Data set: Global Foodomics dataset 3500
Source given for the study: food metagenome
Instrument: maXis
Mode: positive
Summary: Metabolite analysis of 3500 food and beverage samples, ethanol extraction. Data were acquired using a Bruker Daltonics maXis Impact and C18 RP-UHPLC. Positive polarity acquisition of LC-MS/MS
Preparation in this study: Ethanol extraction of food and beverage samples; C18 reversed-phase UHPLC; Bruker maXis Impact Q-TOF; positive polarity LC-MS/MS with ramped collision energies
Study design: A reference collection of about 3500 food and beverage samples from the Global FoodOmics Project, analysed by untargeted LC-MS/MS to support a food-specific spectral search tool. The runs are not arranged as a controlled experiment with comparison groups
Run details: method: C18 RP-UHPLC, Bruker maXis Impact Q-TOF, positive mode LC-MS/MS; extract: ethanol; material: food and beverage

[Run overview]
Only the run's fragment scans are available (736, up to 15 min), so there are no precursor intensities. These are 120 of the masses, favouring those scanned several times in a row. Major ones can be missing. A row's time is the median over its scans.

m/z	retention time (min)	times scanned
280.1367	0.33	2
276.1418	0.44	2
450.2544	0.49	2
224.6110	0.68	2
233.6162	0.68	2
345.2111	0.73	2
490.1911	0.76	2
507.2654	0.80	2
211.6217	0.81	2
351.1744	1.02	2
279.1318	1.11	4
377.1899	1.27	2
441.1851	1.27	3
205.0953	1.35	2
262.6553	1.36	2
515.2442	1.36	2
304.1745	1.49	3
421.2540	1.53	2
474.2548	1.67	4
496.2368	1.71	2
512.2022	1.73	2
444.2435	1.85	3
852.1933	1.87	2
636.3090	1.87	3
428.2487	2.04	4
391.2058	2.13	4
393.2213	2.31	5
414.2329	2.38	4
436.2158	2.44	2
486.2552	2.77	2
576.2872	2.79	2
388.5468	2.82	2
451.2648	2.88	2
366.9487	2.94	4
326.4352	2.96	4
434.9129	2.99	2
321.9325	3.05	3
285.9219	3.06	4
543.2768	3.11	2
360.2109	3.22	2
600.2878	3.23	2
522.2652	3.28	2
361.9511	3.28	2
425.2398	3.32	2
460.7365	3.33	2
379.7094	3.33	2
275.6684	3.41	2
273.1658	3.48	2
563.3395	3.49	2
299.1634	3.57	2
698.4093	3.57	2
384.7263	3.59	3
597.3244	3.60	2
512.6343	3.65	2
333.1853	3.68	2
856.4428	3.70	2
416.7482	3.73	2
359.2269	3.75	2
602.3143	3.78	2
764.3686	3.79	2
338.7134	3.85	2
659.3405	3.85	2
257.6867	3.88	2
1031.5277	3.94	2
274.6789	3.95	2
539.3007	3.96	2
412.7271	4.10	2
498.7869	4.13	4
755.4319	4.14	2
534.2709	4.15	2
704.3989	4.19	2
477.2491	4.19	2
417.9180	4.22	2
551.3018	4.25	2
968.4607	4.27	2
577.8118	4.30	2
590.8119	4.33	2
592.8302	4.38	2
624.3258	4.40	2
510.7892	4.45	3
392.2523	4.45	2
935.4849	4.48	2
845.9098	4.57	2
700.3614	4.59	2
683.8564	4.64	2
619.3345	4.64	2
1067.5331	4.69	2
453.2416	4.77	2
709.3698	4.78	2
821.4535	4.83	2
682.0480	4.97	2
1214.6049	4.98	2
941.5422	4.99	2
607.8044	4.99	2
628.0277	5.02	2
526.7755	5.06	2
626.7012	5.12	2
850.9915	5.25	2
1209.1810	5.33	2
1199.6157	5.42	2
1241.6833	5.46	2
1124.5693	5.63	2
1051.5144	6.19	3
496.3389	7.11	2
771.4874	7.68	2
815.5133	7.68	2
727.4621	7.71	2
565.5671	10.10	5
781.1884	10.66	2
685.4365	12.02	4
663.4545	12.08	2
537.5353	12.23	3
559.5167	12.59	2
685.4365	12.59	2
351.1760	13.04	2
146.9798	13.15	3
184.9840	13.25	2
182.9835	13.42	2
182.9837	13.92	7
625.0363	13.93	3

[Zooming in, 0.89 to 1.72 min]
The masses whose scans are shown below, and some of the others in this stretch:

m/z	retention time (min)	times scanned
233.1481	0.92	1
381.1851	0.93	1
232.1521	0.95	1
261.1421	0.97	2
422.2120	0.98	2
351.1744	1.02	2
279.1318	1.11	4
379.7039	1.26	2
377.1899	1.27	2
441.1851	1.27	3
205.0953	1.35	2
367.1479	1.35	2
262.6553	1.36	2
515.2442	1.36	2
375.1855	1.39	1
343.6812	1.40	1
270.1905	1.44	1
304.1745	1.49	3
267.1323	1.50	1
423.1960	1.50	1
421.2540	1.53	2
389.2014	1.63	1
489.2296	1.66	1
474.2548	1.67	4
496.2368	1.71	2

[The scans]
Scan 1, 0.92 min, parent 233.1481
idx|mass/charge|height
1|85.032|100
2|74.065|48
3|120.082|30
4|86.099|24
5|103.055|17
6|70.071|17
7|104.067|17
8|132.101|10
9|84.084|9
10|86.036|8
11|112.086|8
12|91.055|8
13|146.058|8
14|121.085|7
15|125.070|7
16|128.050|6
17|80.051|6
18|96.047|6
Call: Best ion formula, uncertain: C10H21N2O4+. Some main peaks are unassigned, so the spectrum may be mixed.

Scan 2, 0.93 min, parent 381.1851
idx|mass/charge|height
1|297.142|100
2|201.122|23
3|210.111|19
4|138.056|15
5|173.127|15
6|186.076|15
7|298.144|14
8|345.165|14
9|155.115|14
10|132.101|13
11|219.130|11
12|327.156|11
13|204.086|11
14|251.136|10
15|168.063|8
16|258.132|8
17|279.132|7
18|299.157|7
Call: Likely formula C15H28N2O9 ([M+H]+, ion C15H29N2O9+). Class: Carboxylic acids and derivatives.
Peak assignments: 132.101 C6H14NO2+; 138.056 C7H8NO2+; 173.127 C8H17N2O2+; 186.076 C8H12NO4+; 201.122 C9H17N2O3+; 204.086 C8H14NO5+; 258.132 C12H20NO5+; 327.156 C15H23N2O6+; 345.165 C15H25N2O7+

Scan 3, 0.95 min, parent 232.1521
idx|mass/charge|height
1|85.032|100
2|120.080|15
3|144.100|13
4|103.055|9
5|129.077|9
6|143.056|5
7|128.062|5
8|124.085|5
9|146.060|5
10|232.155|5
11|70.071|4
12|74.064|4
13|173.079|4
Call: Ion formula C11H22NO4+; adduct and structure open. Some main peaks are unassigned, so the spectrum may be mixed.

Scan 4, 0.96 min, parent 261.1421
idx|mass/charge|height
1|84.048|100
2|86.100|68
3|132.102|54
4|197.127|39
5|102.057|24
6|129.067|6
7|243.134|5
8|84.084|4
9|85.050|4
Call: Ion formula C11H21N2O5+; adduct and structure open. This scan alone may not settle the call. Some main peaks are unassigned, so the spectrum may be mixed.

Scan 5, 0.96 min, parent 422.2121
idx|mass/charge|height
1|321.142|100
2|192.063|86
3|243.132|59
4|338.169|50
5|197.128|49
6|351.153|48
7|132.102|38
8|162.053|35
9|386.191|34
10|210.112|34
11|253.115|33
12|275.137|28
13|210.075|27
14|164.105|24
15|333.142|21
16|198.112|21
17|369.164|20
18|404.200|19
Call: Best ion formula, uncertain: C17H32N3O9+. This ion alone may not settle the call.
Peak assignments: 132.102 C6H14NO2+; 197.128 C10H17N2O2+; 198.112 C10H16NO3+; 210.075 C10H12NO4+; 210.112 C11H16NO3+; 243.132 C11H19N2O4+; 369.164 C17H25N2O7+; 386.191 C17H28N3O7+; 404.200 C17H30N3O8+

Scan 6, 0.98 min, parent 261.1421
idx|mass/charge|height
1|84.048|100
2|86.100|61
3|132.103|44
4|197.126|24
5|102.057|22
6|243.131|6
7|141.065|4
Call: Ion formula C11H21N2O5+; adduct and structure open. This scan alone may not settle the call. Some main peaks are unassigned, so the spectrum may be mixed.

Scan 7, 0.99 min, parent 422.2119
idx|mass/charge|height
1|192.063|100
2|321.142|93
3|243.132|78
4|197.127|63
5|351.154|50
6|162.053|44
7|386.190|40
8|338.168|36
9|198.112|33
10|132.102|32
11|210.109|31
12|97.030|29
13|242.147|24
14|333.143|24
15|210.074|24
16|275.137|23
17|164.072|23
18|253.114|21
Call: Best ion formula, uncertain: C17H32N3O9+. This ion alone may not settle the call.
Peak assignments: 97.030 C5H5O2+; 132.102 C6H14NO2+; 162.053 C9H8NO2+; 164.072 C9H10NO2+; 197.127 C10H17N2O2+; 198.112 C10H16NO3+; 210.074 C5H12N3O6+; 210.109 C6H16N3O5+; 243.132 C11H19N2O4+; 351.154 C17H23N2O6+; 386.190 C17H28N3O7+

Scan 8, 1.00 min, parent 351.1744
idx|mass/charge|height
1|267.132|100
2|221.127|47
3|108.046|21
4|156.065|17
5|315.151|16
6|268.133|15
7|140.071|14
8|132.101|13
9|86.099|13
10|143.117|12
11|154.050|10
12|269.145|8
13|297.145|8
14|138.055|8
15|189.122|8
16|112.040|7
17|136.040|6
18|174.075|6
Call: Likely formula C14H26N2O8 ([M+H]+, ion C14H27N2O8+). Class: Carboxylic acids and derivatives.
Peak assignments: 108.046 C6H6NO+; 112.040 C5H6NO2+; 132.101 C6H14NO2+; 136.040 C7H6NO2+; 138.055 C7H8NO2+; 140.071 C7H10NO2+; 143.117 C7H15N2O+; 154.050 C7H8NO3+; 156.065 C7H10NO3+; 174.075 C7H12NO4+; 189.122 C8H17N2O3+; 297.145 C14H21N2O5+

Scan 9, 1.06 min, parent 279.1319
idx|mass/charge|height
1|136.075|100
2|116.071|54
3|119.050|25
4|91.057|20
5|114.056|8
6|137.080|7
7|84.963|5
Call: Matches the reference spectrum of tyrosyl-proline. Formula C14H18N2O4, ion [M+H]+, structure NC(Cc1ccc(O)cc1)C(=O)N1CCCC1C(=O)O. Stereochemistry is not determined. Belongs to Organic acids and derivatives / Carboxylic acids and derivatives.
Peak assignments: 114.056 C5H8NO2+ (piece *N1CCCC1C(=O)O); 116.071 C5H10NO2+ (piece *N1CCCC1C(=O)O); 119.050 C8H7O+; 136.075 C8H10NO+ tyrosine immonium

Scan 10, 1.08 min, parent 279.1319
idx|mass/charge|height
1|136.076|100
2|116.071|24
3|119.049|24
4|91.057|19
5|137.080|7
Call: Putatively tyrosyl-proline (C14H18N2O4, [M+H]+): C1(C(=O)O)CCCN1C(=O)C(N)Cc1ccc(O)cc1. Class: Organic acids and derivatives / Carboxylic acids and derivatives.
Peak assignments: 116.071 C5H10NO2+ (piece *N1CCCC1C(=O)O); 119.049 C8H7O+; 136.076 C8H10NO+ tyrosine immonium

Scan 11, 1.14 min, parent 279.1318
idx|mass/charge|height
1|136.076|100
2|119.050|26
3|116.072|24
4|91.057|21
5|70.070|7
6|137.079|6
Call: Level 2: tyrosyl-proline | C14H18N2O4 | [M+H]+ | NC(Cc1ccc(O)cc1)C(=O)N1CCCC1C(=O)O A positional isomer or stereoisomer could give the same spectrum. Compound class: Carboxylic acids and derivatives.
Peak assignments: 116.072 C5H10NO2+ (piece *N1CCCC1C(=O)O); 119.050 C8H7O+; 136.076 C8H10NO+ tyrosine immonium

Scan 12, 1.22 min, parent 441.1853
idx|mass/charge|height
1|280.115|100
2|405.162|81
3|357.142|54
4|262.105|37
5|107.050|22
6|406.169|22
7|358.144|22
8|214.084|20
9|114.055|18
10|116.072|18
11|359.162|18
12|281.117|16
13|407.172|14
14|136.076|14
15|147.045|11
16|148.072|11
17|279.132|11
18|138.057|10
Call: Likely formula C20H28N2O9 ([M+H]+, ion C20H29N2O9+). Class: Carboxylic acids and derivatives.
Peak assignments: 107.050 C7H7O+; 114.055 C5H8NO2+; 116.072 C5H10NO2+; 136.076 C8H10NO+; 138.057 C7H8NO2+; 147.045 C9H7O2+; 359.162 C19H23N2O5+; 405.162 C20H25N2O7+
Candidates for C20H28N2O9 [M+H]+, with the chance of each: O=C(CNC(Cc1ccc(O)cc1)C(=O)N1CCCC1C(=O)O)C(O)C(O)C(O)CO (in silico) (7%); O=C(O)C1CCCN1C(=O)C(Cc1ccc(O)cc1)NCC1(O)OC(CO)C(O)C1O (in silico) (6%); other (87%)

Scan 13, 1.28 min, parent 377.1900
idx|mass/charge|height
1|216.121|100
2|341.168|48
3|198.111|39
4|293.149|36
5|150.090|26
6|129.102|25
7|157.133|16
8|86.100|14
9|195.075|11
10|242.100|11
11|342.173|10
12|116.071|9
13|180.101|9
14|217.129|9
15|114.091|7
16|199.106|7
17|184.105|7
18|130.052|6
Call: Likely formula C16H28N2O8 ([M+H]+, ion C16H29N2O8+). Class: Carboxylic acids and derivatives.
Peak assignments: 114.091 C6H12NO+; 116.071 C5H10NO2+; 129.102 C6H13N2O+; 150.090 C9H12NO+; 157.133 C8H17N2O+; 180.101 C10H14NO2+; 198.111 C10H16NO3+; 199.106 C9H15N2O3+; 216.121 C10H18NO4+; 293.149 C15H21N2O4+; 341.168 C16H25N2O6+
Candidates for C16H28N2O8 [M+H]+, with the chance of each: CC(C)C(NCC(=O)C(O)C(O)C(O)CO)C(=O)N1CCCC1C(=O)O (in silico) (12%); other (88%)

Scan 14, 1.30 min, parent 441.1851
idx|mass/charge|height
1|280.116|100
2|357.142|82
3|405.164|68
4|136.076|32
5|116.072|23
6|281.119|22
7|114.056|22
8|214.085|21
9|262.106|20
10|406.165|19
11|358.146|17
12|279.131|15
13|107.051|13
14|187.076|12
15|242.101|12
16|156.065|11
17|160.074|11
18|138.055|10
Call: Likely formula C20H28N2O9 ([M+H]+, ion C20H29N2O9+). Class: Carboxylic acids and derivatives.
Peak assignments: 114.056 C5H8NO2+; 116.072 C5H10NO2+; 136.076 C8H10NO+; 138.055 C7H8NO2+; 156.065 C7H10NO3+; 187.076 C12H11O2+; 214.085 C13H12NO2+; 242.101 C11H16NO5+; 405.164 C20H25N2O7+
Candidates for C20H28N2O9 [M+H]+, with the chance of each: O=C(CNC(Cc1ccc(O)cc1)C(=O)N1CCCC1C(=O)O)C(O)C(O)C(O)CO (in silico) (7%); O=C(O)C1CCCN1C(=O)C(Cc1ccc(O)cc1)NCC1(O)OC(CO)C(O)C1O (in silico) (6%); other (87%)

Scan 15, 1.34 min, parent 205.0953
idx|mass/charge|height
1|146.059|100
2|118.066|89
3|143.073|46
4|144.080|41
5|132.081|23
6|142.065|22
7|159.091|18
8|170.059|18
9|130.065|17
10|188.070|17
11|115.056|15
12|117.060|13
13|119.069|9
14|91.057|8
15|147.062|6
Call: [M+H]+ of Tryptophan (C11H12N2O2); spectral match. NC(Cc1c[nH]c2ccccc12)C(=O)O. Compound class: Organoheterocyclic compounds / Indoles and derivatives.
Peak assignments: 115.056 C9H7+; 118.066 C8H8N+ (piece *c1c[nH]c2ccccc12); 130.065 C9H8N+ indolylmethyl (quinolinium); 132.081 C9H10N+ (piece *Cc1c[nH]c2ccccc12); 142.065 C10H8N+; 144.080 C10H10N+; 146.059 C9H8NO+; 159.091 C10H11N2+ tryptophan immonium; 170.059 C11H8NO+; 188.070 C11H10NO2+

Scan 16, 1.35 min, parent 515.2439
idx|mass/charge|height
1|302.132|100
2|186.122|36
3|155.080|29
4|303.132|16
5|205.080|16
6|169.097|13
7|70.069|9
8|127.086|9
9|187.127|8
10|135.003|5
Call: Likely formula C21H34N6O9 ([M+H]+, ion C21H35N6O9+). Class: Carboxylic acids and derivatives.
Peak assignments: 127.086 C6H11N2O+; 135.003 C2H3N2O5+; 169.097 C8H13N2O2+
Candidates for C21H34N6O9 [M+H]+, with the chance of each: CC(C)C(NC(=O)C(N)CC(N)=O)C(=O)N1CCCC1C(=O)NCC(=O)NC(CCC(=O)O)C(=O)O (in silico) (21%); other (79%)

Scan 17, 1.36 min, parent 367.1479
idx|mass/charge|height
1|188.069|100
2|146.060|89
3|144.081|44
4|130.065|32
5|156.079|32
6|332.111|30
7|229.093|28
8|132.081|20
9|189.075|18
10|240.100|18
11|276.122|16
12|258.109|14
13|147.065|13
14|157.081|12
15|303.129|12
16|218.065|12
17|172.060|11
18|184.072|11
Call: [M+H]+ of C17H22N2O7. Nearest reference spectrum 1-beta-D-Glucopyranosyl-L-tryptophan, NC(Cc1cn(C2OC(CO)C(O)C(O)C2O)c2ccccc12)C(=O)O; the fit is partial, so an isomer is as likely. Belongs to Nucleoside and nucleotide analogues.
Peak assignments: 130.065 C9H8N+; 132.081 C9H10N+; 144.081 C10H10N+; 146.060 C9H8NO+; 172.060 C7H10NO4+; 218.065 C8H12NO6+; 276.122 C15H18NO4+; 332.111 C17H18NO6+

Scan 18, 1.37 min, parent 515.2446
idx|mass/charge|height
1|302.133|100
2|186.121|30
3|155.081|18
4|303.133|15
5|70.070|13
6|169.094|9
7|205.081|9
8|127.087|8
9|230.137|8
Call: Likely formula C21H34N6O9 ([M+H]+, ion C21H35N6O9+). Class: Carboxylic acids and derivatives.
Peak assignments: 127.087 C6H11N2O+; 155.081 C7H11N2O2+; 205.081 C7H13N2O5+; 230.137 C11H20NO4+
Candidates for C21H34N6O9 [M+H]+, with the chance of each: CC(C)C(NC(=O)C(N)CC(N)=O)C(=O)N1CCCC1C(=O)NCC(=O)NC(CCC(=O)O)C(=O)O (in silico) (21%); other (79%)

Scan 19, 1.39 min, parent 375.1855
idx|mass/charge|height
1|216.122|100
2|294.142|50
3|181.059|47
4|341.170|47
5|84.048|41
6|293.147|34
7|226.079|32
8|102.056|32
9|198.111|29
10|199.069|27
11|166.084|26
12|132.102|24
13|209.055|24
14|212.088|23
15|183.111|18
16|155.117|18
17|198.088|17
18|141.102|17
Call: Likely formula C15H26N4O7 ([M+H]+, ion C15H27N4O7+).
Peak assignments: 102.056 C4H8NO2+; 132.102 C6H14NO2+; 141.102 C7H13N2O+; 155.117 C8H15N2O+; 198.088 C8H12N3O3+; 212.088 C5H14N3O6+
Candidates for C15H26N4O7 [M+H]+, with the chance of each: Glu-Asn-Leu, CC(C)CC(NC(=O)C(CC(N)=O)NC(=O)C(N)CCC(=O)O)C(=O)O (10%); Glu-Asn-Ile, CCC(C)C(NC(=O)C(CC(N)=O)NC(=O)C(N)CCC(=O)O)C(=O)O (5%); other (85%)

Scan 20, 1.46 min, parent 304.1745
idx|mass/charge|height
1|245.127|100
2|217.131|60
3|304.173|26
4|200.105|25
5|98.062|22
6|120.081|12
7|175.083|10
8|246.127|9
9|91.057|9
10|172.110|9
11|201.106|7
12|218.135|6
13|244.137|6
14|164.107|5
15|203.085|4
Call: Likely N=C(N)NCCCC1NC(=O)C(Cc2ccccc2)NC1=O or a close isomer (C15H21N5O2, [M+H]+). Class: Carboxylic acids and derivatives.
Peak assignments: 120.081 C8H10N+; 164.107 C10H14NO+; 172.110 C7H14N3O2+; 245.127 C14H17N2O2+

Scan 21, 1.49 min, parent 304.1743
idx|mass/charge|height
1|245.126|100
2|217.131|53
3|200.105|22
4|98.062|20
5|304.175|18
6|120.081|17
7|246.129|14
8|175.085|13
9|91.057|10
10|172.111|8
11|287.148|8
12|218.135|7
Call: Likely N=C(N)NCCCC1NC(=O)C(Cc2ccccc2)NC1=O or a close isomer (C15H21N5O2, [M+H]+). Class: Carboxylic acids and derivatives.
Peak assignments: 98.062 C5H8NO+; 120.081 C8H10N+; 172.111 C12H14N+; 287.148 C15H19N4O2+; 304.175 precursor

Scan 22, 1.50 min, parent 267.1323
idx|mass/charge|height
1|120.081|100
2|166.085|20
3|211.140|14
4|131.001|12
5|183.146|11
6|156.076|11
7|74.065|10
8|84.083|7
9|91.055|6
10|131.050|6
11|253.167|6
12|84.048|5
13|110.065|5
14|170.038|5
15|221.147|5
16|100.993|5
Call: Likely formula C13H18N2O4 ([M+H]+, ion C13H19N2O4+). Class: Carboxylic acids and derivatives.
Peak assignments: 91.055 C7H7+; 120.081 C8H10N+; 131.050 C9H7O+; 166.085 C9H12NO2+
Candidates for C13H18N2O4 [M+H]+, with the chance of each: H-Thr-Phe-OH, CC(O)C(N)C(=O)NC(Cc1ccccc1)C(=O)O (13%); other (87%)

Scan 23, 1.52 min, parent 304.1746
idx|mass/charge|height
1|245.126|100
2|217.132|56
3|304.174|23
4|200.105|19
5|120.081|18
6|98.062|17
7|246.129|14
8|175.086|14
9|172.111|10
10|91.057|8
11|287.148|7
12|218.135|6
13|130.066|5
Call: Likely N=C(N)NCCCC1NC(=O)C(Cc2ccccc2)NC1=O or a close isomer (C15H21N5O2, [M+H]+). Class: Carboxylic acids and derivatives.
Peak assignments: 120.081 C8H10N+; 130.066 C9H8N+; 172.111 C12H14N+; 245.126 C14H17N2O2+; 287.148 C15H19N4O2+; 304.174 precursor

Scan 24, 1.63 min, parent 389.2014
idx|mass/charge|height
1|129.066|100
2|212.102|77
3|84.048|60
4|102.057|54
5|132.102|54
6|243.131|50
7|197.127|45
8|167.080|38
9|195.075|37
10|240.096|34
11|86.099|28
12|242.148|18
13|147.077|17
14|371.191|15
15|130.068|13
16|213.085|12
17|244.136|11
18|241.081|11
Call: [M+H]+ of C16H28N4O7; a weak lead is Glu-Gln-Leu, CC(C)CC(NC(=O)C(CCC(N)=O)NC(=O)C(N)CCC(=O)O)C(=O)O or something close to it. Class: Carboxylic acids and derivatives.
Peak assignments: 102.057 C4H8NO2+; 129.066 C5H9N2O2+; 132.102 C6H14NO2+; 147.077 C5H11N2O3+; 167.080 C8H11N2O2+; 212.102 C9H14N3O3+; 242.148 C11H20N3O3+; 243.131 C6H19N4O6+; 371.191 C16H27N4O6+
Candidates for C16H28N4O7 [M+H]+, with the chance of each: Glu-Gln-Leu, CC(C)CC(NC(=O)C(CCC(N)=O)NC(=O)C(N)CCC(=O)O)C(=O)O (12%); Glu-Gln-Ile, CCC(C)C(NC(=O)C(CCC(N)=O)NC(=O)C(N)CCC(=O)O)C(=O)O (6%); Gln-Glu-Leu, CC(C)CC(NC(=O)C(CCC(=O)O)NC(=O)C(N)CCC(N)=O)C(=O)O (3%); other (79%)

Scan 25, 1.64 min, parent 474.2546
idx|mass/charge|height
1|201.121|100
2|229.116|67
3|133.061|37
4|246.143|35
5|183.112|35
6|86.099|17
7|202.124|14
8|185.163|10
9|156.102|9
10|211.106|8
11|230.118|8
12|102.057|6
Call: Ion formula C20H36N5O8+; adduct and structure open.
Peak assignments: 133.061 C4H9N2O3+; 156.102 C8H14NO2+; 183.112 C9H15N2O2+; 229.116 C5H17N4O6+; 246.143 C10H20N3O4+

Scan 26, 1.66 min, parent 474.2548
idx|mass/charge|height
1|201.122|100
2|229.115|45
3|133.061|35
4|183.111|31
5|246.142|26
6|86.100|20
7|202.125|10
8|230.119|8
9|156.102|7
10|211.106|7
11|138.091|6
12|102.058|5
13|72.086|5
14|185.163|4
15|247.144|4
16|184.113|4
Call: Ion formula C20H36N5O8+; adduct and structure open.
Peak assignments: 133.061 C4H9N2O3+; 138.091 C8H12NO+; 156.102 C8H14NO2+; 229.115 C5H17N4O6+

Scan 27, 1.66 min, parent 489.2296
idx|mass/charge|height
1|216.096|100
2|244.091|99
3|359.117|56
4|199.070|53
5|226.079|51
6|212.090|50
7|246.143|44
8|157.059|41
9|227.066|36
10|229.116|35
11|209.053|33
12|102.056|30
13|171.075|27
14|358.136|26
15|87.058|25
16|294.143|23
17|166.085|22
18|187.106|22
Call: [M+H]+ of C19H32N6O9; a weak lead is CCC(C)C(NC(=O)C(CC(N)=O)NC(=O)C(CCC(=O)O)NC(=O)C(N)CC(N)=O)C(=O)O or something close to it.
Peak assignments: 102.056 C4H8NO2+; 209.053 C4H9N4O6+; 246.143 C10H20N3O4+; 358.136 C13H20N5O7+; 359.117 C13H19N4O8+
Candidates for C19H32N6O9 [M+H]+, with the chance of each: CCC(C)C(NC(=O)C(CC(N)=O)NC(=O)C(CCC(=O)O)NC(=O)C(N)CC(N)=O)C(=O)O (25%); CC(C)CC(NC(=O)C(CC(N)=O)NC(=O)C(CCC(=O)O)NC(=O)C(N)CC(N)=O)C(=O)O (in silico) (8%); other (67%)

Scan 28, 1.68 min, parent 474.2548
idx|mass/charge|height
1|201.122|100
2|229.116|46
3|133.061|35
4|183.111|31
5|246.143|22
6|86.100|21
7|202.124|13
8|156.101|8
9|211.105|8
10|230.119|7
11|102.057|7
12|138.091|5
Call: Ion formula C20H36N5O8+; adduct and structure open.
Peak assignments: 102.057 C4H8NO2+; 133.061 C4H9N2O3+; 138.091 C8H12NO+; 246.143 C10H20N3O4+

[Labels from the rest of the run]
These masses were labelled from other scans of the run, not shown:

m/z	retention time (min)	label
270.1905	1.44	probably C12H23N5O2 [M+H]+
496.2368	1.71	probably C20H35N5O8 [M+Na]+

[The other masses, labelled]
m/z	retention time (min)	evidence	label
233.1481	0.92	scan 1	tentatively C10H21N2O4+ (the spectrum may be mixed)
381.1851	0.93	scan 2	probably C15H28N2O9 [M+H]+
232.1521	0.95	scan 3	probably C11H22NO4+ (the spectrum may be mixed)
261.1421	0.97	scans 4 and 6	probably C11H21N2O5+ (the spectrum may be mixed)
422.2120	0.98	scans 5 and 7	tentatively C17H32N3O9+
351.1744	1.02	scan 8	probably C14H26N2O8 [M+H]+
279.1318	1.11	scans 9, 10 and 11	putatively tyrosyl-proline, C14H18N2O4 [M+H]+
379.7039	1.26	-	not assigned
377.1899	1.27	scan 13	probably C16H28N2O8 [M+H]+
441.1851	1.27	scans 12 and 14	probably C20H28N2O9 [M+H]+
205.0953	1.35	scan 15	putatively Tryptophan, C11H12N2O2 [M+H]+
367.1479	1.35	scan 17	tentatively 1-beta-D-Glucopyranosyl-L-tryptophan or an isomer, C17H22N2O7 [M+H]+
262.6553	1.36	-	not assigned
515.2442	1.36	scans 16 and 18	probably C21H34N6O9 [M+H]+
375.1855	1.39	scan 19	probably C15H26N4O7 [M+H]+
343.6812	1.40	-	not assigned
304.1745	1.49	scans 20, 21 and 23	likely N=C(N)NCCCC1NC(=O)C(Cc2ccccc2)NC1=O or an isomer, C15H21N5O2 [M+H]+
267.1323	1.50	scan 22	probably C13H18N2O4 [M+H]+
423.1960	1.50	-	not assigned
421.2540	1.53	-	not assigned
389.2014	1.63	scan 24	tentatively Glu-Gln-Leu or an isomer, C16H28N4O7 [M+H]+
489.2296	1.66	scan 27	tentatively CCC(C)C(NC(=O)C(CC(N)=O)NC(=O)C(CCC(=O)O)NC(=O)C(N)CC(N)=O)C(=O)O or an isomer, C19H32N6O9 [M+H]+
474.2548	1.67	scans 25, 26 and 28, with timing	probably [M+H]+ of the molecule that gives 496.2368 (C20H35N5O8)

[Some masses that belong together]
- At 1.71 min, 2 masses probably come from one molecule, C20H35N5O8: 496.2368 [M+Na]+ and 474.2548 [M+H]+.